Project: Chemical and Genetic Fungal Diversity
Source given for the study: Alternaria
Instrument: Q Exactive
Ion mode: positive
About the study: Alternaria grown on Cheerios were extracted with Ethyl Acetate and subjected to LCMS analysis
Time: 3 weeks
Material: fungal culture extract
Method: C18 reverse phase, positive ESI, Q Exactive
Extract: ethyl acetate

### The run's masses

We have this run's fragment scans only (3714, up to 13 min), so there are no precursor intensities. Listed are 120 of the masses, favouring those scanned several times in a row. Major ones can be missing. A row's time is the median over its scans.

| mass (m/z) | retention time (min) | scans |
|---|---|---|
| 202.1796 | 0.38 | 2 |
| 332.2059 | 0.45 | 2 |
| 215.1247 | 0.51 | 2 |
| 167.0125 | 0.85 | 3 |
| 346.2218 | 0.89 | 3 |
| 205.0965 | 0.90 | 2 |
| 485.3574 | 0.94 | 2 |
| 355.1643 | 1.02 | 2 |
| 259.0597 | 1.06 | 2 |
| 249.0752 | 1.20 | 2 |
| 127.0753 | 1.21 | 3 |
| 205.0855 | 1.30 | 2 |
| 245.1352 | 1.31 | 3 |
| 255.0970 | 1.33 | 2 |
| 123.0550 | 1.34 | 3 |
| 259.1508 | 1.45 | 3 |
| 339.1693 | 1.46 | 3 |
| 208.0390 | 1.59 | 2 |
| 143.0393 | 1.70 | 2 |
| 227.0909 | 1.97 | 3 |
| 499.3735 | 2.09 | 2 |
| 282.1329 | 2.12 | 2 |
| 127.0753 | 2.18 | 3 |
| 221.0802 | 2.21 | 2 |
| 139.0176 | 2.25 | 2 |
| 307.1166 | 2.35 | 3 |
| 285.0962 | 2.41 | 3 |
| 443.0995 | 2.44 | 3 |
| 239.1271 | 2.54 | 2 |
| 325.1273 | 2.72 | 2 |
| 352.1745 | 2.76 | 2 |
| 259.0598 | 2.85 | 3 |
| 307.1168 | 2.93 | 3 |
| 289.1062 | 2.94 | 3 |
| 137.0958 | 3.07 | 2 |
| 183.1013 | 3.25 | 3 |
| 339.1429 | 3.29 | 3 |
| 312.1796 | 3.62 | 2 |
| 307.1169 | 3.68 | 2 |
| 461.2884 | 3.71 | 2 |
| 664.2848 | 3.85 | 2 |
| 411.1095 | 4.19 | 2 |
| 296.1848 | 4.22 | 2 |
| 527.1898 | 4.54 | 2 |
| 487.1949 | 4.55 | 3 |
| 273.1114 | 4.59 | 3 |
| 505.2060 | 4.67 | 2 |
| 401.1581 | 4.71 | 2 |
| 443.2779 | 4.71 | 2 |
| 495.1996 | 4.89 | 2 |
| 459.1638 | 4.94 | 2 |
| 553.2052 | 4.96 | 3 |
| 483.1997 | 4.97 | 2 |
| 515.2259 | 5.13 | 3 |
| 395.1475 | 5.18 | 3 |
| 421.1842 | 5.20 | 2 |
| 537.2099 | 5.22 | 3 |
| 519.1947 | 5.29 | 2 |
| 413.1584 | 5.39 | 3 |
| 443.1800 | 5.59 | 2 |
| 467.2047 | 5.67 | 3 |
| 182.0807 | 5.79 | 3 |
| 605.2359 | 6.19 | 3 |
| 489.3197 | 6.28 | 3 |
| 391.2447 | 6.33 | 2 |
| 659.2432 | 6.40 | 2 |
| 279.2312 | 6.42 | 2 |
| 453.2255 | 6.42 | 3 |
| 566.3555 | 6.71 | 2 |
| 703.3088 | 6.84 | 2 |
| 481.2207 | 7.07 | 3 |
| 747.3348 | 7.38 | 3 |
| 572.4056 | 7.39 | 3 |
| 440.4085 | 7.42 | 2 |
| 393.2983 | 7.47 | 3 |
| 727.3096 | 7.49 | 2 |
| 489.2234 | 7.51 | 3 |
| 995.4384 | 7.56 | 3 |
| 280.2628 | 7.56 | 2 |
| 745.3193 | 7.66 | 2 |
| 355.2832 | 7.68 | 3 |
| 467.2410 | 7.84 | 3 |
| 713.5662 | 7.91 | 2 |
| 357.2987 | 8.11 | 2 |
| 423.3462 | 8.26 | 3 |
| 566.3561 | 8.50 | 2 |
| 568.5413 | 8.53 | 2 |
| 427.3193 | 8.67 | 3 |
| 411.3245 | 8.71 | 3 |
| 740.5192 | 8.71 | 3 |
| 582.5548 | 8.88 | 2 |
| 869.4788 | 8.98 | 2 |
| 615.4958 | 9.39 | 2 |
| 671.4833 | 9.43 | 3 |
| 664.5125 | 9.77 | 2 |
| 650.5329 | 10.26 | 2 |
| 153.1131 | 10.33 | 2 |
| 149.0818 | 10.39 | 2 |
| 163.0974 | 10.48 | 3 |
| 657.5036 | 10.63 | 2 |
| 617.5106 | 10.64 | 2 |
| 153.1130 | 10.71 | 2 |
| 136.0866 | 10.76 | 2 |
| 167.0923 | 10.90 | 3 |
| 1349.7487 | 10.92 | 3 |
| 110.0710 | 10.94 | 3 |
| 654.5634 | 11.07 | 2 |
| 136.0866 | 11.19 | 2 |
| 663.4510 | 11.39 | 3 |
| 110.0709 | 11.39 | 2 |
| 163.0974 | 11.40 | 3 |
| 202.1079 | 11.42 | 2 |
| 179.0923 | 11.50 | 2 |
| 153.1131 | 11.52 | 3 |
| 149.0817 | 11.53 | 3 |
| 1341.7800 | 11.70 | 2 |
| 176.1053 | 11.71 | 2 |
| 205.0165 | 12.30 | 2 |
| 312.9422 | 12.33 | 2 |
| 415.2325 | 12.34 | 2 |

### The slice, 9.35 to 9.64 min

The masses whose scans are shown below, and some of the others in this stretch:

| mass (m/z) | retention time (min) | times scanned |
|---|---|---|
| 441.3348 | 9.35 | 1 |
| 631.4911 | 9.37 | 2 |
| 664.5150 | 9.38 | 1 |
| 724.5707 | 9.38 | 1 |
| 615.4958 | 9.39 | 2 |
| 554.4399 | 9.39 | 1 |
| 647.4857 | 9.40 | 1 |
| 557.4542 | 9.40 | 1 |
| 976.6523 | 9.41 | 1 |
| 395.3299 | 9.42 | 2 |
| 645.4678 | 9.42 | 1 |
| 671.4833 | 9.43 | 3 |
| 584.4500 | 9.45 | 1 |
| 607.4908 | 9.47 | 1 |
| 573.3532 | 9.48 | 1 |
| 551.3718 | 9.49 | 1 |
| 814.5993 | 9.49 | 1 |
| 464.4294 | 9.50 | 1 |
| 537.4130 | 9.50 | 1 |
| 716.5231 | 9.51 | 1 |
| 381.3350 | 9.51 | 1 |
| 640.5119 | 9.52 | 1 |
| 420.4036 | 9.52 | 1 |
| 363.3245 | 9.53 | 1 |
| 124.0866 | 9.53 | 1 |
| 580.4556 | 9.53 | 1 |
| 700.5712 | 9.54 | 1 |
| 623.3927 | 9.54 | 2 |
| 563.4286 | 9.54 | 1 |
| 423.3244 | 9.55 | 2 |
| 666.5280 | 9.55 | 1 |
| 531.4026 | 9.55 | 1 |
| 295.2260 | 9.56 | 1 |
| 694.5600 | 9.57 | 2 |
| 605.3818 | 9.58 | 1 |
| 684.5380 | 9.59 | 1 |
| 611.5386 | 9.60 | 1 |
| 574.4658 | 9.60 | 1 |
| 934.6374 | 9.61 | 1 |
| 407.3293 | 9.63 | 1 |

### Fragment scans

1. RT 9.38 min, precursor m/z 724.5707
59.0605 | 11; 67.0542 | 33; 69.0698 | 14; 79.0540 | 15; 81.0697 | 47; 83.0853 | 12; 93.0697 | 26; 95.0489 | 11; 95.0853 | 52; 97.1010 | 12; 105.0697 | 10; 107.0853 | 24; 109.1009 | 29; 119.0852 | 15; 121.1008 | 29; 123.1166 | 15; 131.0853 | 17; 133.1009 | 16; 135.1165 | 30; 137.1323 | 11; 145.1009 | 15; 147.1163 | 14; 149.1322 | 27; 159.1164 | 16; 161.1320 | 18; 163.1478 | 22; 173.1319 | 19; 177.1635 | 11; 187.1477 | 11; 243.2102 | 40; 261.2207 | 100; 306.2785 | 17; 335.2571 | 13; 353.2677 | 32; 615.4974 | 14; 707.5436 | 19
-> Level 4: C42H78NO8+.
Fragment ions: 67.0542 = C5H7+; 69.0698 = C5H9+; 79.0540 = C6H7+; 81.0697 = C6H9+; 83.0853 = C6H11+; 93.0697 = C7H9+; 95.0489 = C6H7O+; 95.0853 = C7H11+; 97.1010 = C7H13+; 105.0697 = C8H9+; 107.0853 = C8H11+; 109.1009 = C8H13+; 119.0852 = C9H11+; 121.1008 = C9H13+; 123.1166 = C9H15+; 131.0853 = C10H11+; 133.1009 = C10H13+; 135.1165 = C10H15+; 137.1323 = C10H17+; 145.1009 = C11H13+; 147.1163 = C11H15+; 149.1322 = C11H17+; 159.1164 = C12H15+; 161.1320 = C12H17+; 163.1478 = C12H19+; 173.1319 = C13H17+; 177.1635 = C13H21+; 187.1477 = C14H19+; 243.2102 = C18H27+; 261.2207 = C18H29O+; 306.2785 = C20H36NO+; 335.2571 = C21H35O3+; 353.2677 = C21H37O4+; 615.4974 = C39H67O5+; 707.5436 = C42H75O8+ (loss of NH3)

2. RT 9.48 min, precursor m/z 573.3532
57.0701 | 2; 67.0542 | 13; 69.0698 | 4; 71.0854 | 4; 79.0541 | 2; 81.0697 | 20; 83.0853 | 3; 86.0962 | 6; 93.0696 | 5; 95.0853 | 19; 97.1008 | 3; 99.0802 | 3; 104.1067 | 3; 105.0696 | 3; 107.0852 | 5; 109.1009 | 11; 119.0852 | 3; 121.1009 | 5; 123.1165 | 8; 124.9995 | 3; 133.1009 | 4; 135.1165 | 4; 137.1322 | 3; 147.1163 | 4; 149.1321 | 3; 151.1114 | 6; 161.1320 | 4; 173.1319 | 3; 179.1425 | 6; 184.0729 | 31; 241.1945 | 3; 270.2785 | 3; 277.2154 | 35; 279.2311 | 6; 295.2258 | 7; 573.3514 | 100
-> Small ions: 173.1319 C13H17+, 161.1320 C12H17+, 151.1114 C10H15O+, 149.1321 C11H17+, 147.1163 C11H15+, 137.1322 C10H17+, 135.1165 C10H15+, 133.1009 C10H13+, 123.1165 C9H15+, 121.1009 C9H13+, 119.0852 C9H11+, 109.1009 C8H13+, 107.0852 C8H11+, 105.0696 C8H9+, 104.1067 C5H14NO+, 99.0802 C6H11O+, 97.1008 C7H13+, 95.0853 C7H11+, 93.0696 C7H9+, 86.0962 C5H12N+, 83.0853 C6H11+, 81.0697 C6H9+, 79.0541 C6H7+, 71.0854 C5H11+, 69.0698 C5H9+, 67.0542 C5H7+, 57.0701 C4H9+. Candidate ion formulas, none certain: C32H49N2O7+, score 0.10.

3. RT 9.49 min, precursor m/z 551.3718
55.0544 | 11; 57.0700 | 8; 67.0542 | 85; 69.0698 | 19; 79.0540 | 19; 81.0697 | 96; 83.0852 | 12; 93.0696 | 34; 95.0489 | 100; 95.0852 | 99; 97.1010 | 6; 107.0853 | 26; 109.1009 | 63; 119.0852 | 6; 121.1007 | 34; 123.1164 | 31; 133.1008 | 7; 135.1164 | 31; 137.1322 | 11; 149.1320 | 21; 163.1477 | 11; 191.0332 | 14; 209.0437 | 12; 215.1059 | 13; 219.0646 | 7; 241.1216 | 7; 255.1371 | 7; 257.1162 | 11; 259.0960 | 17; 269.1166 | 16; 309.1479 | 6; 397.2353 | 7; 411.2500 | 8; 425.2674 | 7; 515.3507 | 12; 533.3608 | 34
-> Best ion formula, uncertain: C35H51O5+.
Fragment ions: 55.0544 = C4H7+; 57.0700 = C4H9+; 67.0542 = C5H7+; 69.0698 = C5H9+; 79.0540 = C6H7+; 81.0697 = C6H9+; 83.0852 = C6H11+; 93.0696 = C7H9+; 95.0489 = C6H7O+; 95.0852 = C7H11+; 97.1010 = C7H13+; 107.0853 = C8H11+; 109.1009 = C8H13+; 119.0852 = C9H11+; 121.1007 = C9H13+; 123.1164 = C9H15+; 133.1008 = C10H13+; 135.1164 = C10H15+; 137.1322 = C10H17+; 149.1320 = C11H17+; 163.1477 = C12H19+; 191.0332 = C10H7O4+; 209.0437 = C10H9O5+; 215.1059 = C14H15O2+; 219.0646 = C12H11O4+; 241.1216 = C16H17O2+; 255.1371 = C17H19O2+; 257.1162 = C16H17O3+; 259.0960 = C15H15O4+; 269.1166 = C17H17O3+; 309.1479 = C20H21O3+; 397.2353 = C25H33O4+ (loss of C10H18O); 425.2674 = C27H37O4+ (loss of C8H14O); 515.3507 = C35H47O3+ (loss of 2 H2O); 533.3608 = C35H49O4+ (loss of H2O)

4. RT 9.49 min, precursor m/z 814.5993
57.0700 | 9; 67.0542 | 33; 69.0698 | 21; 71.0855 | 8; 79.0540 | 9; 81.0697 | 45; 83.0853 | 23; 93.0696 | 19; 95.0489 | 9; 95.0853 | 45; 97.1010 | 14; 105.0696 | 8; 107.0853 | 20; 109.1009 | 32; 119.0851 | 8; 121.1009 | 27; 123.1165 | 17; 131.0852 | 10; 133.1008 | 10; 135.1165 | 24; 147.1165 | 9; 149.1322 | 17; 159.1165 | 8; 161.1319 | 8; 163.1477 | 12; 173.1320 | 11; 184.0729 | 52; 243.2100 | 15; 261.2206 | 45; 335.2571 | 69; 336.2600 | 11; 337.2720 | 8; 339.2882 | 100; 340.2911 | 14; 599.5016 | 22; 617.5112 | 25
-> Small ions: 173.1320 C13H17+, 163.1477 C12H19+, 161.1319 C12H17+, 159.1165 C12H15+, 149.1322 C11H17+, 147.1165 C11H15+, 135.1165 C10H15+, 133.1008 C10H13+, 131.0852 C10H11+, 123.1165 C9H15+, 121.1009 C9H13+, 119.0851 C9H11+, 109.1009 C8H13+, 107.0853 C8H11+, 105.0696 C8H9+, 97.1010 C7H13+, 95.0853 C7H11+, 95.0489 C6H7O+, 93.0696 C7H9+, 83.0853 C6H11+, 81.0697 C6H9+, 79.0540 C6H7+, 71.0855 C5H11+, 69.0698 C5H9+, 67.0542 C5H7+, 57.0700 C4H9+.

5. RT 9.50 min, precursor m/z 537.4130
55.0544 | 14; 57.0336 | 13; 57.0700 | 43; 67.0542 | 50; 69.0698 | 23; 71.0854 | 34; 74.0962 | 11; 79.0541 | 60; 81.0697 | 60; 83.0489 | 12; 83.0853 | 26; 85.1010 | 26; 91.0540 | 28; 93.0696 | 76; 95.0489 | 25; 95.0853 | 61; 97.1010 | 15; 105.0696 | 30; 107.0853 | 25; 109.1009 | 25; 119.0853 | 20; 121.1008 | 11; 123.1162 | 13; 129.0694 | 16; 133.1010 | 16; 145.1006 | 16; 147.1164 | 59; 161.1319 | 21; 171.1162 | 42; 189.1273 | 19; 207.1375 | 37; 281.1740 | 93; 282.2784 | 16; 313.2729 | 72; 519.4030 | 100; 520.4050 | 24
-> Best ion formula, uncertain: C32H57O6+.
Fragment ions: 55.0544 = C4H7+; 57.0336 = C3H5O+; 57.0700 = C4H9+; 67.0542 = C5H7+; 69.0698 = C5H9+; 71.0854 = C5H11+; 79.0541 = C6H7+; 81.0697 = C6H9+; 83.0489 = C5H7O+; 83.0853 = C6H11+; 85.1010 = C6H13+; 91.0540 = C7H7+; 93.0696 = C7H9+; 95.0489 = C6H7O+; 95.0853 = C7H11+; 97.1010 = C7H13+; 105.0696 = C8H9+; 107.0853 = C8H11+; 109.1009 = C8H13+; 119.0853 = C9H11+; 121.1008 = C9H13+; 123.1162 = C9H15+; 129.0694 = C10H9+; 133.1010 = C10H13+; 145.1006 = C11H13+; 147.1164 = C11H15+; 161.1319 = C12H17+; 171.1162 = C13H15+; 189.1273 = C13H17O+; 207.1375 = C13H19O2+; 281.1740 = C16H25O4+; 313.2729 = C19H37O3+; 519.4030 = C32H55O5+ (loss of H2O)

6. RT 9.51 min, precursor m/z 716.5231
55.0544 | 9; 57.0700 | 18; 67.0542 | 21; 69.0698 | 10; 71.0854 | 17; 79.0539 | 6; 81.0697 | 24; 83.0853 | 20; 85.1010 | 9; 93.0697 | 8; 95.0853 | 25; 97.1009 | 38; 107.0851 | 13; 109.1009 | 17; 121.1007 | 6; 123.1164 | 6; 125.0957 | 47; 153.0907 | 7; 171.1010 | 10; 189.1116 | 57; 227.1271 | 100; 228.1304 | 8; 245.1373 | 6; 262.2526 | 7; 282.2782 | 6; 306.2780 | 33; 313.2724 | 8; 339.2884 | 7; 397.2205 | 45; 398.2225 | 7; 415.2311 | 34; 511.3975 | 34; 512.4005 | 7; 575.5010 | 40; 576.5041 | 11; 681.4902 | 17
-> [M+H]+ of PE 34:2, C39H74NO8P (rule-based lipid annotation).
Fragment ions: 55.0544 = C4H7+; 57.0700 = C4H9+; 67.0542 = C5H7+; 69.0698 = C5H9+; 71.0854 = C5H11+; 79.0539 = C6H7+; 81.0697 = C6H9+; 83.0853 = C6H11+; 85.1010 = C6H13+; 93.0697 = C7H9+; 95.0853 = C7H11+; 97.1009 = C7H13+; 107.0851 = C8H11+; 109.1009 = C8H13+; 121.1007 = C9H13+; 123.1164 = C9H15+; 125.0957 = C8H13O+; 153.0907 = C9H13O2+; 171.1010 = C9H15O3+; 189.1116 = C9H17O4+; 227.1271 = C12H19O4+; 245.1373 = C12H21O5+; 262.2526 = C18H32N+; 282.2782 = C18H36NO+; 306.2780 = C20H36NO+; 313.2724 = C19H37O3+; 339.2884 = C21H39O3+; 575.5010 = C37H67O4+ (loss of C2H8NO4P)

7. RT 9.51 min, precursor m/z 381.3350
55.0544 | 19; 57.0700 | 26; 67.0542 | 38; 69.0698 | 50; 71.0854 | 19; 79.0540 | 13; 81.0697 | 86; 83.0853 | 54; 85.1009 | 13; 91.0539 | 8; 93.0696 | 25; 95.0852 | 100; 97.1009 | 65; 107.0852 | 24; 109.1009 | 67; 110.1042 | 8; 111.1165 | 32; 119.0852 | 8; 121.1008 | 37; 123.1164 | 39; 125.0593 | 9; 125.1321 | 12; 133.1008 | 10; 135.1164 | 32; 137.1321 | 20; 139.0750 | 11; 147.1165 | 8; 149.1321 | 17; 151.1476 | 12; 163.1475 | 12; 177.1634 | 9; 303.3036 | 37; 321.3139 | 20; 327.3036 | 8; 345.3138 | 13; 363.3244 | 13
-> Level 3: related to FA 22:1, with +C2H2O (+42.0106 Da). Likely C24H44O3, observed as [M+H]+. Reads as an acetyl group added. The link is tentative.
Fragment ions: 55.0544 = C4H7+; 57.0700 = C4H9+; 67.0542 = C5H7+; 69.0698 = C5H9+; 71.0854 = C5H11+; 79.0540 = C6H7+; 81.0697 = C6H9+; 83.0853 = C6H11+; 85.1009 = C6H13+; 93.0696 = C7H9+; 95.0852 = C7H11+; 97.1009 = C7H13+; 107.0852 = C8H11+; 109.1009 = C8H13+; 111.1165 = C8H15+; 121.1008 = C9H13+; 123.1164 = C9H15+; 125.0593 = C7H9O2+; 125.1321 = C9H17+; 135.1164 = C10H15+; 137.1321 = C10H17+; 139.0750 = C8H11O2+; 149.1321 = C11H17+; 151.1476 = C11H19+; 163.1475 = C12H19+; 177.1634 = C13H21+; 303.3036 = C22H39+ (loss of C2H6O3); 321.3139 = C22H41O+ (loss of C2H4O2); 345.3138 = C24H41O+ (loss of 2 H2O); 363.3244 = C24H43O2+ (loss of H2O)

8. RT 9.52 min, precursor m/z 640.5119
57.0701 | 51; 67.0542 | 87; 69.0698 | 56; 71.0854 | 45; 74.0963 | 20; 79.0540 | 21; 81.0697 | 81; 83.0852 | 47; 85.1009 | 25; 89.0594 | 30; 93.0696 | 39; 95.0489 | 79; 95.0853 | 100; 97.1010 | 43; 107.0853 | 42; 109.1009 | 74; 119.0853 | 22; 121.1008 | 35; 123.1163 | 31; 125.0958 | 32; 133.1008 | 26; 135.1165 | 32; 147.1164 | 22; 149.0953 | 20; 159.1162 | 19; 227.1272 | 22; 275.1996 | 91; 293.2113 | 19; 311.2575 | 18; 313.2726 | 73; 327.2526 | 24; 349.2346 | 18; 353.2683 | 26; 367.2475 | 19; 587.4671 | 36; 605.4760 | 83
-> Best ion formula, uncertain: C37H70NO7+.
Fragment ions: 57.0701 = C4H9+; 67.0542 = C5H7+; 69.0698 = C5H9+; 71.0854 = C5H11+; 79.0540 = C6H7+; 81.0697 = C6H9+; 83.0852 = C6H11+; 85.1009 = C6H13+; 93.0696 = C7H9+; 95.0489 = C6H7O+; 95.0853 = C7H11+; 97.1010 = C7H13+; 107.0853 = C8H11+; 109.1009 = C8H13+; 119.0853 = C9H11+; 121.1008 = C9H13+; 123.1163 = C9H15+; 125.0958 = C8H13O+; 133.1008 = C10H13+; 135.1165 = C10H15+; 147.1164 = C11H15+; 149.0953 = C10H13O+; 159.1162 = C12H15+; 227.1272 = C12H19O4+; 275.1996 = C18H27O2+; 293.2113 = C18H29O3+; 311.2575 = C19H35O3+; 313.2726 = C19H37O3+; 327.2526 = C19H35O4+; 353.2683 = C21H37O4+; 367.2475 = C21H35O5+; 587.4671 = C37H63O5+ (loss of 2 H2O + NH3); 605.4760 = C37H65O6+ (loss of H2O + NH3)

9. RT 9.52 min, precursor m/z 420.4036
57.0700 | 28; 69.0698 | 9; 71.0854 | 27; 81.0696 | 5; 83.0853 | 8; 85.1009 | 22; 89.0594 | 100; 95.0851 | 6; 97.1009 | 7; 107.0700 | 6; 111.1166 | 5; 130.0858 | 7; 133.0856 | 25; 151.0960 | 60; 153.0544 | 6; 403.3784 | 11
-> C24H54NO4+; most likely C24H50O4 as [M+NH4]+. No structure assigned.
Possible structures for C24H50O4 [M+NH4]+ (probability): 2-[2-(2-octadecoxyethoxy)ethoxy]ethanol, CCCCCCCCCCCCCCCCCCOCCOCCOCCO, p=46%; CC(C)CCCCCCCCCCCCCCCOCCOCCOCCO (in silico), p=6%; something else, p=48%
Fragment ions: 57.0700 = C4H9+; 69.0698 = C5H9+; 71.0854 = C5H11+; 81.0696 = C6H9+; 83.0853 = C6H11+; 85.1009 = C6H13+; 95.0851 = C7H11+; 97.1009 = C7H13+; 107.0700 = C4H11O3+; 111.1166 = C8H15+; 151.0960 = C6H15O4+; 403.3784 = C24H51O4+ (loss of NH3)

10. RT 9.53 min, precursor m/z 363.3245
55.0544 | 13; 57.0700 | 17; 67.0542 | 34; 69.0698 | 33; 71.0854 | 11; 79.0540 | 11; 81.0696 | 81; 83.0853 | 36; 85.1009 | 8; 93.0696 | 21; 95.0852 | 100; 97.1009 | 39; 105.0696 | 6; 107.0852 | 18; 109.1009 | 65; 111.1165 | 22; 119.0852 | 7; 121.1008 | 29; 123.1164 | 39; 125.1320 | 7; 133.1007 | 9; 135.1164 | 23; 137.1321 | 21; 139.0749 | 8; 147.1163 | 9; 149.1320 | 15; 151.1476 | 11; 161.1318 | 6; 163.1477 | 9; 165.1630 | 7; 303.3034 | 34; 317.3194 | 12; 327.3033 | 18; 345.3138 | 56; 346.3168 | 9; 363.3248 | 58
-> Appears at about the same time as scan 7, and the two masses fit one molecule, C24H44O3, as [M+H]+ there and [M+H-H2O]+ here. A weak lead: FA 24:2;O, C24H44O3, [M+H-H2O]+.
Fragment ions: 55.0544 = C4H7+; 57.0700 = C4H9+; 67.0542 = C5H7+; 69.0698 = C5H9+; 71.0854 = C5H11+; 79.0540 = C6H7+; 81.0696 = C6H9+; 83.0853 = C6H11+; 85.1009 = C6H13+; 93.0696 = C7H9+; 95.0852 = C7H11+; 97.1009 = C7H13+; 105.0696 = C8H9+; 107.0852 = C8H11+; 109.1009 = C8H13+; 111.1165 = C8H15+; 119.0852 = C9H11+; 121.1008 = C9H13+; 123.1164 = C9H15+; 125.1320 = C9H17+; 133.1007 = C10H13+; 135.1164 = C10H15+; 137.1321 = C10H17+; 139.0749 = C8H11O2+; 147.1163 = C11H15+; 149.1320 = C11H17+; 151.1476 = C11H19+; 161.1318 = C12H17+; 163.1477 = C12H19+; 165.1630 = C12H21+ (loss of C12H22O2); 303.3034 = C22H39+ (loss of C2H4O2); 317.3194 = C23H41+ (loss of CH2O2); 327.3033 = C24H39+ (loss of 2 H2O); 345.3138 = C24H41O+ (loss of H2O); 363.3248 = C24H43O2+ (precursor)

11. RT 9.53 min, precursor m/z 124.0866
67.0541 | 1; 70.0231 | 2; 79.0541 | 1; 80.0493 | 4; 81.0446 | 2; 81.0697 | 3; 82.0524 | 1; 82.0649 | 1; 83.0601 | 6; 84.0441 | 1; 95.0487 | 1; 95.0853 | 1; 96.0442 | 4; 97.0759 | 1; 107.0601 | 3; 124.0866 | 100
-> Ion formula C6H10N3+; adduct and structure open.
Fragment ions: 67.0541 = C5H7+ (loss of CH3N3); 80.0493 = C5H6N+ (loss of CH4N2); 81.0446 = C4H5N2+ (loss of C2H5N); 82.0649 = C5H8N+ (loss of CH2N2); 83.0601 = C4H7N2+ (loss of C2H3N); 97.0759 = C5H9N2+ (loss of HCN); 107.0601 = C6H7N2+ (loss of NH3); 124.0866 = C6H10N3+ (precursor)

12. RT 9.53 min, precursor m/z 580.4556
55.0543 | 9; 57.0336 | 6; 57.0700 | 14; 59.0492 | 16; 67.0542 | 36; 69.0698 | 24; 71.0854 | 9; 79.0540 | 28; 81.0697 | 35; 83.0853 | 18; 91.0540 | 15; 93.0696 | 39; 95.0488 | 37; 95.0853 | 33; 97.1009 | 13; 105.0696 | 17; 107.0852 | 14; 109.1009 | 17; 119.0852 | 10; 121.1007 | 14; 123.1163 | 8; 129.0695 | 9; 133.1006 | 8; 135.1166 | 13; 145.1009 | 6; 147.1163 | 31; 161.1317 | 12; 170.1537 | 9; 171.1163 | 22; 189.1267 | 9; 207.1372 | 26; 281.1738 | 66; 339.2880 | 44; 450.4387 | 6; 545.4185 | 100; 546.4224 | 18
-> C34H62NO6+; most likely C34H58O6 as [M+NH4]+. No structure assigned.
Fragment ions: 55.0543 = C4H7+; 57.0336 = C3H5O+; 57.0700 = C4H9+; 59.0492 = C3H7O+; 67.0542 = C5H7+; 69.0698 = C5H9+; 71.0854 = C5H11+; 79.0540 = C6H7+; 81.0697 = C6H9+; 83.0853 = C6H11+; 91.0540 = C7H7+; 93.0696 = C7H9+; 95.0488 = C6H7O+; 95.0853 = C7H11+; 97.1009 = C7H13+; 105.0696 = C8H9+; 107.0852 = C8H11+; 109.1009 = C8H13+; 119.0852 = C9H11+; 121.1007 = C9H13+; 123.1163 = C9H15+; 129.0695 = C10H9+; 133.1006 = C10H13+; 135.1166 = C10H15+; 145.1009 = C11H13+; 147.1163 = C11H15+; 161.1317 = C12H17+; 170.1537 = C10H20NO+; 171.1163 = C13H15+; 189.1267 = C13H17O+; 207.1372 = C13H19O2+; 281.1738 = C16H25O4+; 339.2880 = C21H39O3+; 545.4185 = C34H57O5+ (loss of H2O + NH3)

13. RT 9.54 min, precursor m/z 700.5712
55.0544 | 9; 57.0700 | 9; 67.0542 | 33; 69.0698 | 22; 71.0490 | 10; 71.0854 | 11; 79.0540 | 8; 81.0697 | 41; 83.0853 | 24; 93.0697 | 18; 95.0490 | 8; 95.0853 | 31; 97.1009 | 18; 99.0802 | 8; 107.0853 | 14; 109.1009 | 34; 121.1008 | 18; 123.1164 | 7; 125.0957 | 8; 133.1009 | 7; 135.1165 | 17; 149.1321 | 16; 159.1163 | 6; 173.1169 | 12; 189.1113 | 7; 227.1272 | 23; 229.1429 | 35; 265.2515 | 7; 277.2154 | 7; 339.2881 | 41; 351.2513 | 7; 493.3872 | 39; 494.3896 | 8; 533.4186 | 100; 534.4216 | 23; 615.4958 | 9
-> Small ions: 173.1169 C9H17O3+, 159.1163 C12H15+, 149.1321 C11H17+, 135.1165 C10H15+, 133.1009 C10H13+, 125.0957 C8H13O+, 123.1164 C9H15+, 121.1008 C9H13+, 109.1009 C8H13+, 107.0853 C8H11+, 99.0802 C6H11O+, 97.1009 C7H13+, 95.0853 C7H11+, 95.0490 C6H7O+, 93.0697 C7H9+, 83.0853 C6H11+, 81.0697 C6H9+, 79.0540 C6H7+, 71.0854 C5H11+, 71.0490 C4H7O+, 69.0698 C5H9+, 67.0542 C5H7+, 57.0700 C4H9+, 55.0544 C4H7+.

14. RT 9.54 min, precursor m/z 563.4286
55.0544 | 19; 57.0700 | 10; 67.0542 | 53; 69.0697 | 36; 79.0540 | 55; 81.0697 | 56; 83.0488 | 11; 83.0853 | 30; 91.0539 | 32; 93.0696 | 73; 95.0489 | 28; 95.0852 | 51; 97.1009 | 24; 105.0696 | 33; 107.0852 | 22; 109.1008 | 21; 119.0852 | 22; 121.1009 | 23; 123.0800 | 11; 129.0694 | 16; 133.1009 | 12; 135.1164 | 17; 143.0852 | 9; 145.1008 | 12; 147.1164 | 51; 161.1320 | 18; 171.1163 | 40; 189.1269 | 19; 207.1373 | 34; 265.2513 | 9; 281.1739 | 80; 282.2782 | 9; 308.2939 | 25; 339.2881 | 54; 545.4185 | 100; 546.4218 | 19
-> Elutes with scan 12, and the two masses fit one molecule, C34H58O6, as [M+NH4]+ there and [M+H]+ here. That would make the ion C34H59O6+.
Fragment ions: 55.0544 = C4H7+; 57.0700 = C4H9+; 67.0542 = C5H7+; 69.0697 = C5H9+; 79.0540 = C6H7+; 81.0697 = C6H9+; 83.0488 = C5H7O+; 83.0853 = C6H11+; 91.0539 = C7H7+; 93.0696 = C7H9+; 95.0489 = C6H7O+; 95.0852 = C7H11+; 97.1009 = C7H13+; 105.0696 = C8H9+; 107.0852 = C8H11+; 109.1008 = C8H13+; 119.0852 = C9H11+; 121.1009 = C9H13+; 123.0800 = C8H11O+; 129.0694 = C10H9+; 133.1009 = C10H13+; 135.1164 = C10H15+; 143.0852 = C11H11+; 145.1008 = C11H13+; 147.1164 = C11H15+; 161.1320 = C12H17+; 171.1163 = C13H15+; 189.1269 = C13H17O+; 207.1373 = C13H19O2+; 265.2513 = C18H33O+; 281.1739 = C16H25O4+; 339.2881 = C21H39O3+; 545.4185 = C34H57O5+ (loss of H2O)

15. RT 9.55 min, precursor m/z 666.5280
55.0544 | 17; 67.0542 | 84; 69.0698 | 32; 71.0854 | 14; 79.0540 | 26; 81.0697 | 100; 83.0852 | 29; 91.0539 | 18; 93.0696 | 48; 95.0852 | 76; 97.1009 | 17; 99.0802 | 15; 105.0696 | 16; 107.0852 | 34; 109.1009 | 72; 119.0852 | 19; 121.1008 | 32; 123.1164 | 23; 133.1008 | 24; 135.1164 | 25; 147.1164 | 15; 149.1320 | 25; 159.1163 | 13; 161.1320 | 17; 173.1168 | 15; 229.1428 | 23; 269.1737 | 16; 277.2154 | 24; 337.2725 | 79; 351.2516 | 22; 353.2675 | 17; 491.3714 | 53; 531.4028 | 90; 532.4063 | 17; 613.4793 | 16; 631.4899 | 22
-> Neutral losses: H2O + NH3 to 631.4899. Candidate ion formulas, none certain: C39H72NO7+, score 0.88. Assuming C39H72NO7+: fragments: 631.4899 C39H67O6+, 613.4793 C39H65O5+, 491.3714 C30H51O5+, 353.2675 C21H37O4+, 351.2516 C21H35O4+, 337.2725 C21H37O3+, 277.2154 C18H29O2+, 269.1737 C15H25O4+, 229.1428 C12H21O4+, 173.1168 C9H17O3+, 161.1320 C12H17+, 159.1163 C12H15+, 149.1320 C11H17+, 147.1164 C11H15+, 135.1164 C10H15+, 133.1008 C10H13+, 123.1164 C9H15+, 121.1008 C9H13+, 119.0852 C9H11+, 109.1009 C8H13+, 107.0852 C8H11+, 105.0696 C8H9+, 99.0802 C6H11O+, 97.1009 C7H13+, 95.0852 C7H11+, 93.0696 C7H9+, 91.0539 C7H7+, 83.0852 C6H11+, 81.0697 C6H9+, 79.0540 C6H7+, 71.0854 C5H11+, 69.0698 C5H9+, 67.0542 C5H7+, 55.0544 C4H7+. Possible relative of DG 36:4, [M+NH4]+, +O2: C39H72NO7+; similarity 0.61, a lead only.

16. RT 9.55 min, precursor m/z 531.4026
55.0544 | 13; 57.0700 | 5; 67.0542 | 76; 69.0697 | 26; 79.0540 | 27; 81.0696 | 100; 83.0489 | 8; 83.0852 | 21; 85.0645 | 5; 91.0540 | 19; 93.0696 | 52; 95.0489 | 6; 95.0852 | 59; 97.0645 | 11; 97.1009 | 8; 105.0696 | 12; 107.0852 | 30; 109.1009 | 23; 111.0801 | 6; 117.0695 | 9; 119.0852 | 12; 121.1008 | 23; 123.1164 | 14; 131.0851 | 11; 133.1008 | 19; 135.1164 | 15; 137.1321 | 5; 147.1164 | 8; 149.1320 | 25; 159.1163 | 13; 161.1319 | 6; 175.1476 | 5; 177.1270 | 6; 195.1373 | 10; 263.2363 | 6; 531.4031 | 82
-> Ion formula C33H55O5+; adduct and structure open.
Fragment ions: 55.0544 = C4H7+; 57.0700 = C4H9+; 67.0542 = C5H7+; 69.0697 = C5H9+; 79.0540 = C6H7+; 81.0696 = C6H9+; 83.0489 = C5H7O+; 83.0852 = C6H11+; 85.0645 = C5H9O+; 91.0540 = C7H7+; 93.0696 = C7H9+; 95.0489 = C6H7O+; 95.0852 = C7H11+; 97.0645 = C6H9O+; 97.1009 = C7H13+; 105.0696 = C8H9+; 107.0852 = C8H11+; 109.1009 = C8H13+; 111.0801 = C7H11O+; 117.0695 = C9H9+; 119.0852 = C9H11+; 121.1008 = C9H13+; 123.1164 = C9H15+; 131.0851 = C10H11+; 133.1008 = C10H13+; 135.1164 = C10H15+; 137.1321 = C10H17+; 147.1164 = C11H15+; 149.1320 = C11H17+; 159.1163 = C12H15+; 161.1319 = C12H17+; 175.1476 = C13H19+; 177.1270 = C12H17O+; 195.1373 = C12H19O2+; 263.2363 = C18H31O+; 531.4031 = C33H55O5+ (precursor)

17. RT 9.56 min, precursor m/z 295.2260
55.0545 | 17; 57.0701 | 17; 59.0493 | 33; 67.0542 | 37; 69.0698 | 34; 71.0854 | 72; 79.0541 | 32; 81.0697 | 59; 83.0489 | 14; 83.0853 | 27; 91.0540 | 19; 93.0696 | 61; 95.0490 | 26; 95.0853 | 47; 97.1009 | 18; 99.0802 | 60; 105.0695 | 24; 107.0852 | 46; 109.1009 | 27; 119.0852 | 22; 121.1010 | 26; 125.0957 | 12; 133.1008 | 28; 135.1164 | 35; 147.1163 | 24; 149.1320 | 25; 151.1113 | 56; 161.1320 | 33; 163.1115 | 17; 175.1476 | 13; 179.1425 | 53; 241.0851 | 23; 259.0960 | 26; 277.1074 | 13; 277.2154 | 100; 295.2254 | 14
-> A weak lead: FA 18:3;O, C18H30O3, [M+H]+.
Fragment ions: 55.0545 = C4H7+; 57.0701 = C4H9+; 59.0493 = C3H7O+; 67.0542 = C5H7+; 69.0698 = C5H9+; 71.0854 = C5H11+; 79.0541 = C6H7+; 81.0697 = C6H9+; 83.0489 = C5H7O+; 83.0853 = C6H11+; 91.0540 = C7H7+; 93.0696 = C7H9+; 95.0490 = C6H7O+; 95.0853 = C7H11+; 97.1009 = C7H13+ (loss of C11H18O3); 99.0802 = C6H11O+ (loss of C12H20O2); 105.0695 = C8H9+ (loss of C10H22O3); 107.0852 = C8H11+ (loss of C10H20O3); 109.1009 = C8H13+ (loss of C10H18O3); 119.0852 = C9H11+ (loss of C9H20O3); 121.1010 = C9H13+ (loss of C9H18O3); 125.0957 = C8H13O+ (loss of C10H18O2); 133.1008 = C10H13+ (loss of C8H18O3); 135.1164 = C10H15+ (loss of C8H16O3); 147.1163 = C11H15+ (loss of C7H16O3); 149.1320 = C11H17+ (loss of C7H14O3); 151.1113 = C10H15O+ (loss of C8H16O2); 161.1320 = C12H17+ (loss of C6H14O3); 163.1115 = C11H15O+ (loss of C7H16O2); 175.1476 = C13H19+ (loss of C5H12O3); 179.1425 = C12H19O+ (loss of C6H12O2); 277.2154 = C18H29O2+ (loss of H2O); 295.2254 = C18H31O3+ (precursor)

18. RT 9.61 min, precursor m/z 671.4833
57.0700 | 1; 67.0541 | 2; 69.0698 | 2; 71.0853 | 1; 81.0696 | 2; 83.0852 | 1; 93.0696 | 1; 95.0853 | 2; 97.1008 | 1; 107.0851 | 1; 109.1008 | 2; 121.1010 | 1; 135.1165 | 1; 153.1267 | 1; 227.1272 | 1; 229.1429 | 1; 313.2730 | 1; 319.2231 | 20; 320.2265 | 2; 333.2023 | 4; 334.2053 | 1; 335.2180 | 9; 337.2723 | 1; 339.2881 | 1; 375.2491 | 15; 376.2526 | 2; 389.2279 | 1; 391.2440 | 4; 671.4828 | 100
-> Best ion formula, uncertain: C39H68NaO7+.
Fragment ions: 57.0700 = C4H9+; 67.0541 = C5H7+; 69.0698 = C5H9+; 71.0853 = C5H11+; 81.0696 = C6H9+; 83.0852 = C6H11+; 93.0696 = C7H9+; 95.0853 = C7H11+; 97.1008 = C7H13+; 107.0851 = C8H11+; 109.1008 = C8H13+; 121.1010 = C9H13+; 135.1165 = C10H15+; 153.1267 = C10H17O+; 227.1272 = C12H19O4+; 229.1429 = C12H21O4+; 313.2730 = C19H37O3+; 319.2231 = C18H32NaO3+; 333.2023 = C18H30NaO4+; 335.2180 = C18H32NaO4+; 337.2723 = C21H37O3+; 339.2881 = C21H39O3+; 375.2491 = C21H36NaO4+; 389.2279 = C21H34NaO5+; 391.2440 = C21H36NaO5+; 671.4828 = C39H68NaO7+ (precursor)

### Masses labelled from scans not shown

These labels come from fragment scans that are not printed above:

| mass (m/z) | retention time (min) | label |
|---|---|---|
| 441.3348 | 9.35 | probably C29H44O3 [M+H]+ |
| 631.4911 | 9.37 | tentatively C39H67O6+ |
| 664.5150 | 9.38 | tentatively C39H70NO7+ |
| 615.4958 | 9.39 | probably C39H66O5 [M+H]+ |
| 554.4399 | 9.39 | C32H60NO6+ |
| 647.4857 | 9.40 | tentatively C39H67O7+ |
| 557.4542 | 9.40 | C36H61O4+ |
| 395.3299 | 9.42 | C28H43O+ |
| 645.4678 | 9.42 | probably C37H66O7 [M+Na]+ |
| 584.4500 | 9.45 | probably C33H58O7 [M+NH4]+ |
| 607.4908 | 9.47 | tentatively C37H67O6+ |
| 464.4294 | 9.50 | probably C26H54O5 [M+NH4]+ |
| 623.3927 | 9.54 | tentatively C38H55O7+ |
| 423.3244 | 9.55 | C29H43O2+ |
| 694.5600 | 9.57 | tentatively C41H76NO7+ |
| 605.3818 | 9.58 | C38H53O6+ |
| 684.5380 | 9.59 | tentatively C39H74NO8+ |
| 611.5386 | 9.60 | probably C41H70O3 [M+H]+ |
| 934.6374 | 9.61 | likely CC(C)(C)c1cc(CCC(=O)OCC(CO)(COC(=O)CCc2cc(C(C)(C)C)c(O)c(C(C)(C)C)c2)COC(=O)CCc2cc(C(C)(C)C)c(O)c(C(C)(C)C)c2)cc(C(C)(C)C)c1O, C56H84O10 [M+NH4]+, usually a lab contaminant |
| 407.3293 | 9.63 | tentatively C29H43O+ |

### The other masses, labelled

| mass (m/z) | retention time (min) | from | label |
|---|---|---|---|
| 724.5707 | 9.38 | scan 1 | C42H78NO8+ |
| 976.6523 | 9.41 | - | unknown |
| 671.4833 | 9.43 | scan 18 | tentatively C39H68NaO7+ |
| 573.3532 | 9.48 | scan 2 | unknown |
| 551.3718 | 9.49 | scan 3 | tentatively C35H51O5+ |
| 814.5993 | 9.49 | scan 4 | unknown |
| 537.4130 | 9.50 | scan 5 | tentatively C32H57O6+ |
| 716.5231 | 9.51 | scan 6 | PE 34:2, C39H74NO8P [M+H]+ |
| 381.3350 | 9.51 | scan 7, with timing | probably [M+H]+ of the molecule that gives 363.3245 (tentatively FA 24:2;O) |
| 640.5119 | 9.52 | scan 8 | tentatively C37H70NO7+ |
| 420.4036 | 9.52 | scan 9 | probably C24H50O4 [M+NH4]+ |
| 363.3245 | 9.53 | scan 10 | tentatively FA 24:2;O, C24H44O3 [M+H-H2O]+ |
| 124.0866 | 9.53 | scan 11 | C6H10N3+ |
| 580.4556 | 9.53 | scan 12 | probably C34H58O6 [M+NH4]+ |
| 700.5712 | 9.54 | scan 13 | unknown |
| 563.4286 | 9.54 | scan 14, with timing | probably [M+H]+ of the molecule that gives 580.4556 (C34H58O6) |
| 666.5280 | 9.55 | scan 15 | unknown |
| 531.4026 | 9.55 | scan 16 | C33H55O5+ |
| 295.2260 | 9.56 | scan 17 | tentatively FA 18:3;O, C18H30O3 [M+H]+ |
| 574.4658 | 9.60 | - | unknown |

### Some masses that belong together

- At 9.53 min, 2 masses probably come from one molecule, tentatively FA 24:2;O (C24H44O3): 363.3245 [M+H-H2O]+ and 381.3350 [M+H]+.
- At 9.53 min, 2 masses probably come from one molecule, C34H58O6: 580.4556 [M+NH4]+ and 563.4286 [M+H]+.